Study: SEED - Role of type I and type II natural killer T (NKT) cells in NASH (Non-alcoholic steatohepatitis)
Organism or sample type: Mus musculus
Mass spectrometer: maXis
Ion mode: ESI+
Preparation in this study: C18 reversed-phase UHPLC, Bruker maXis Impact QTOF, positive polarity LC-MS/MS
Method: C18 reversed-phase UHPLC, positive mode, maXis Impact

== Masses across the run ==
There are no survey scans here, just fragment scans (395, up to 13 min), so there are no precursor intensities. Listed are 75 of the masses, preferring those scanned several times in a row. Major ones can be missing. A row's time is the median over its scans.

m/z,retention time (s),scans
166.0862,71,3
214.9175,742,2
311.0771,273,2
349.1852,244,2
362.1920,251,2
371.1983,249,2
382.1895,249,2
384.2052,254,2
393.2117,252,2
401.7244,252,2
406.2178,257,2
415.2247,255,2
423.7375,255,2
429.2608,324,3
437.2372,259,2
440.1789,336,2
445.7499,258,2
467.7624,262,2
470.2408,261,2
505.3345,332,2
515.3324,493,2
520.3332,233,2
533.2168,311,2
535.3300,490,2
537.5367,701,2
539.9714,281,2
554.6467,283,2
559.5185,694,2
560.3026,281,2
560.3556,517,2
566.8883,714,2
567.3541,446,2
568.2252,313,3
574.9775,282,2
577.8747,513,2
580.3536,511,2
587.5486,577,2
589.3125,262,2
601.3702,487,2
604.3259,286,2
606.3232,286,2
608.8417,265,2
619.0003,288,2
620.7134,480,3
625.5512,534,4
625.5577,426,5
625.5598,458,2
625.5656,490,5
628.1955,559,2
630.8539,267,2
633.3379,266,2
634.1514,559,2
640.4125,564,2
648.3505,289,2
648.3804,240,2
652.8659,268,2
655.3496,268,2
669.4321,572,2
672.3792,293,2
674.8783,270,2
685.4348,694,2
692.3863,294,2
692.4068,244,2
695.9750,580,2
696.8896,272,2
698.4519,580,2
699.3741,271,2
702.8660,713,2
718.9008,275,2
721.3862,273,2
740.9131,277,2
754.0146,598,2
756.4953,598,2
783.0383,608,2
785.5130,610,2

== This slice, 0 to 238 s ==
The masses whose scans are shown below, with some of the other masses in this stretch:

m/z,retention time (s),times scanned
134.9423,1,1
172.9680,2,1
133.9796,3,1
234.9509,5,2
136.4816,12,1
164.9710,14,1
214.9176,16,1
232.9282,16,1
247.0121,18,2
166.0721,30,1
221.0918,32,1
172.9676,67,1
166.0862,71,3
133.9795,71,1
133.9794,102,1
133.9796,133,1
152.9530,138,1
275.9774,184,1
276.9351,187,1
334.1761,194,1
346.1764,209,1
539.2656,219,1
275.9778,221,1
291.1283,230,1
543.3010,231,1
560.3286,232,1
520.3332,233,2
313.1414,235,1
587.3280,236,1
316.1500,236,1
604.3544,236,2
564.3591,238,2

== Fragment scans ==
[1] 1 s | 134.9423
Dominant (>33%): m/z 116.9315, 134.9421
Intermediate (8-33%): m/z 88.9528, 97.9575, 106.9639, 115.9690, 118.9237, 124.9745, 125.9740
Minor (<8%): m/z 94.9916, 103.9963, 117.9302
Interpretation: Likely inorganic or metal-containing ion.

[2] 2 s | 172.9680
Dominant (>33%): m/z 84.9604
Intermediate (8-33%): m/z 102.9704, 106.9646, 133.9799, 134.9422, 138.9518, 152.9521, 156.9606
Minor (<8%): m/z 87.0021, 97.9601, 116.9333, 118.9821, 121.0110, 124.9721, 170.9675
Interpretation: Likely inorganic or metal-containing ion.

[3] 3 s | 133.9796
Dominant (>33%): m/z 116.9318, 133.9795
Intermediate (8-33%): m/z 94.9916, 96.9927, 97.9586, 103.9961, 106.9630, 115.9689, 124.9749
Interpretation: Likely inorganic or metal-containing ion.

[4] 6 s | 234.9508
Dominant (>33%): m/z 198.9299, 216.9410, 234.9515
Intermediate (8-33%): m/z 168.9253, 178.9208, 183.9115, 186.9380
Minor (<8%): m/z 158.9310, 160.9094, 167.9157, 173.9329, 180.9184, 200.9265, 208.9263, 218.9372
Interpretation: Likely inorganic or metal-containing ion.

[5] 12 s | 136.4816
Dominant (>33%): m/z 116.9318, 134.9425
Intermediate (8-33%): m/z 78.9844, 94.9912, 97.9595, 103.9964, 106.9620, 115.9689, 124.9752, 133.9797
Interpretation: Likely inorganic or metal-containing ion.

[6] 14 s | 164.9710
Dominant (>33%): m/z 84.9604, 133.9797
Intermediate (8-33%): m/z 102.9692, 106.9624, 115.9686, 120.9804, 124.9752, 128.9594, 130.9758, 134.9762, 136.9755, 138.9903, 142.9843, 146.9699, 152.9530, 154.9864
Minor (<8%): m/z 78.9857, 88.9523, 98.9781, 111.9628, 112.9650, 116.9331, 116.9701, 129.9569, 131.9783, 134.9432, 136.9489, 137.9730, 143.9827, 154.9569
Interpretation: Likely inorganic or metal-containing ion.

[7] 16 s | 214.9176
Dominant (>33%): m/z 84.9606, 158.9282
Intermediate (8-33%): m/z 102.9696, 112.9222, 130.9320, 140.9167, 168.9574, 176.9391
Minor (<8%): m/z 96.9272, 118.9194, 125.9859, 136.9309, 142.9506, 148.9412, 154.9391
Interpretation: Likely inorganic or metal-containing ion.

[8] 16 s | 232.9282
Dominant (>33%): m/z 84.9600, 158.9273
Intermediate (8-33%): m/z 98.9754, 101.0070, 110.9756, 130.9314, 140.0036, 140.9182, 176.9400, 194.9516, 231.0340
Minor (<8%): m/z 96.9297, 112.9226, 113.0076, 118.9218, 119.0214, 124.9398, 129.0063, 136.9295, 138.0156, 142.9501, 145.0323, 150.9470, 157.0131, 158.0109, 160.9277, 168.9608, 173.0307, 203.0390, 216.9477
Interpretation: Likely inorganic or metal-containing ion.

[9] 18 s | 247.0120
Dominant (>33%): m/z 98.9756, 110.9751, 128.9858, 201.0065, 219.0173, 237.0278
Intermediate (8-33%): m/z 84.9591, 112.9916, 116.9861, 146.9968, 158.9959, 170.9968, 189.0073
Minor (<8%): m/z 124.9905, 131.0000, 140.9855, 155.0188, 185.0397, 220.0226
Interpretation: Likely calcium adduct ion: CaC7H11O7+.

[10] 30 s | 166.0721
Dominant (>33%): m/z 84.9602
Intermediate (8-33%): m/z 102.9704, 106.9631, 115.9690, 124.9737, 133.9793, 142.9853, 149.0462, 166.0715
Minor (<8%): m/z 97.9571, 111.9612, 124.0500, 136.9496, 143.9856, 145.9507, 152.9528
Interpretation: Ion formula probably C6H8N5O+. This scan alone may not settle the call. Some main peaks are unassigned, so the spectrum may be mixed.

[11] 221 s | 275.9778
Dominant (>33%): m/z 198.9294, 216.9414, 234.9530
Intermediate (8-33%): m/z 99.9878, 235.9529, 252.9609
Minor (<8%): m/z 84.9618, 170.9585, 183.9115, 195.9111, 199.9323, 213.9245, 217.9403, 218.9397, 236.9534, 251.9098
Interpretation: Likely inorganic or metal-containing ion.

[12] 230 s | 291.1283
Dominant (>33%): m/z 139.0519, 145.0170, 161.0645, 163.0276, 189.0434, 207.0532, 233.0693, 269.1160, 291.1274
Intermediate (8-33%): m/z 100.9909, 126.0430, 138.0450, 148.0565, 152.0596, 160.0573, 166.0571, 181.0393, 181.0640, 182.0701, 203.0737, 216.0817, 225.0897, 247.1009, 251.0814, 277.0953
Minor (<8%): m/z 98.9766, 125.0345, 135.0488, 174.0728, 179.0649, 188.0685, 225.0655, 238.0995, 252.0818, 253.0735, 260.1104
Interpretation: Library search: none. No confident formula. Low-mass fragments fit 125.0345 C5H5N2O2+.

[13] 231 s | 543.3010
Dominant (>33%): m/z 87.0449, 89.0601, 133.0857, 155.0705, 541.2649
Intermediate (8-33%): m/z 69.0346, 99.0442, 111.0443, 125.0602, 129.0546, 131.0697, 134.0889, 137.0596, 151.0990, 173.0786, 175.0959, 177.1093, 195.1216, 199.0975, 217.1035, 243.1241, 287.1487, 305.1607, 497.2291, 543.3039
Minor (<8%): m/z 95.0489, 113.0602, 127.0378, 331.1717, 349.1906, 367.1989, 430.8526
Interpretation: C24H47O13+; most likely C24H46O13 as [M+H]+. No structure assigned.
Peaks: m/z 543.3039 C24H47O13+ precursor; m/z 367.1989 C16H31O9+; m/z 305.1607 C14H25O7+; m/z 287.1487 C14H23O6+; m/z 243.1241 C12H19O5+; m/z 199.0975 C10H15O4+; m/z 195.1216 C8H19O5+; m/z 175.0959 C8H15O4+; m/z 155.0705 C8H11O3+; m/z 137.0596 C8H9O2+; m/z 133.0857 C6H13O3+; m/z 131.0697 C6H11O3+; m/z 129.0546 C6H9O3+; m/z 125.0602 C7H9O2+; m/z 113.0602 C6H9O2+; m/z 111.0443 C6H7O2+; m/z 99.0442 C5H7O2+; m/z 95.0489 C6H7O+; m/z 89.0601 C4H9O2+; m/z 87.0449 C4H7O2+; m/z 69.0346 C4H5O+

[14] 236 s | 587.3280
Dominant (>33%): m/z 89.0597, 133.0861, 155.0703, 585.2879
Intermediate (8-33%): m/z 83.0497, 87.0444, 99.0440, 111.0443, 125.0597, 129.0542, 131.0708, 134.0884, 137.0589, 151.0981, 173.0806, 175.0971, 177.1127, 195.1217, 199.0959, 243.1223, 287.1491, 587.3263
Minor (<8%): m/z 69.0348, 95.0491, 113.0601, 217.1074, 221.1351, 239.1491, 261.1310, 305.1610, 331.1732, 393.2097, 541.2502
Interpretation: Ion formula probably C26H51O14+.
Peaks: m/z 587.3263 C26H51O14+ precursor; m/z 393.2097 C18H33O9+; m/z 305.1610 C14H25O7+; m/z 287.1491 C14H23O6+; m/z 243.1223 C12H19O5+; m/z 239.1491 C10H23O6+; m/z 217.1074 C10H17O5+; m/z 199.0959 C10H15O4+; m/z 195.1217 C8H19O5+; m/z 175.0971 C8H15O4+; m/z 173.0806 C8H13O4+; m/z 155.0703 C8H11O3+; m/z 137.0589 C8H9O2+; m/z 133.0861 C6H13O3+; m/z 131.0708 C6H11O3+; m/z 129.0542 C6H9O3+; m/z 125.0597 C7H9O2+; m/z 113.0601 C6H9O2+; m/z 111.0443 C6H7O2+; m/z 99.0440 C5H7O2+; m/z 95.0491 C6H7O+; m/z 89.0597 C4H9O2+; m/z 87.0444 C4H7O2+; m/z 83.0497 C5H7O+
Ranked candidates for C26H50O14 [M+H]+: 8% OCCOCCOCCOCCOCCOC1COC2C(OCCOCCOCCOCCOCCO)COC12 (in silico); 5% O=C(CCCCC(=O)OCCOCCOCCOCCOCCO)OCCOCCOCCOCCOCCO (in silico); 87% not listed

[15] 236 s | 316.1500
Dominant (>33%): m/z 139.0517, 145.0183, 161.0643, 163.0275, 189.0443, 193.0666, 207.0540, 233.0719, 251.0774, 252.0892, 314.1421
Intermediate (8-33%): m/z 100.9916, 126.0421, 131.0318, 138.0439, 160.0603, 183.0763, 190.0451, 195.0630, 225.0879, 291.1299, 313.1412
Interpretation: Likely calcium adduct ion: CaC13H28N2O2S+.

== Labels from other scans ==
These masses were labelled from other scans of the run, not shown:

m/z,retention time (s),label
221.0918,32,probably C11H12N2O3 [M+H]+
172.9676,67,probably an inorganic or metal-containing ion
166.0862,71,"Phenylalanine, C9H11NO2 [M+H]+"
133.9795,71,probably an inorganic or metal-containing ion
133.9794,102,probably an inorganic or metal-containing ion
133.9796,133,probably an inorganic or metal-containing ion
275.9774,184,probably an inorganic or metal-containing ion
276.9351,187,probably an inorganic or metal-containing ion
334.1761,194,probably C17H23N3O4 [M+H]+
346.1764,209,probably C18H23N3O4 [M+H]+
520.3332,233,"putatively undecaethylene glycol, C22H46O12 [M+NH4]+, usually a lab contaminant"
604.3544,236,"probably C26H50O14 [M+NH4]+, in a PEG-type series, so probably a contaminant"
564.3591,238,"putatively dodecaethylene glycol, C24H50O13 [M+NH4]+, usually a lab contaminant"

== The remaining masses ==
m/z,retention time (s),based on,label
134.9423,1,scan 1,probably an inorganic or metal-containing ion
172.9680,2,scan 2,probably an inorganic or metal-containing ion
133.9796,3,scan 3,probably an inorganic or metal-containing ion
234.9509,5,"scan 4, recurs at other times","probably an inorganic or metal-containing ion (perhaps background, or a peak's tail)"
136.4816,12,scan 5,probably an inorganic or metal-containing ion
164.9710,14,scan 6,probably an inorganic or metal-containing ion
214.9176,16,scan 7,probably an inorganic or metal-containing ion
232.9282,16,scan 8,probably an inorganic or metal-containing ion
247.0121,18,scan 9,probably a calcium adduct ion
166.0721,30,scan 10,tentatively C6H8N5O+ (the spectrum may be mixed)
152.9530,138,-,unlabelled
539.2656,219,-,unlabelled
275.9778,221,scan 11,probably an inorganic or metal-containing ion
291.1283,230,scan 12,unlabelled
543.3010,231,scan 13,probably C24H46O13 [M+H]+
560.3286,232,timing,probably [M+NH4]+ of the molecule that gives 543.3010 (C24H46O13)
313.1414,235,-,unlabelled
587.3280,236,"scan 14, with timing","probably [M+H]+ of the molecule that gives 604.3544 (C26H50O14), in a PEG-type series, so probably a contaminant"
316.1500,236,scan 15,"probably a calcium adduct ion, in a PEG-type series, so probably a contaminant"

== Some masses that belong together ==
- At 231 s, 2 masses probably come from one molecule, C24H46O13: 543.3010 [M+H]+ and 560.3286 [M+NH4]+.
- At 236 s, 2 masses probably come from one molecule, C26H50O14, in a PEG-type series, so probably a contaminant: 604.3544 [M+NH4]+ and 587.3280 [M+H]+.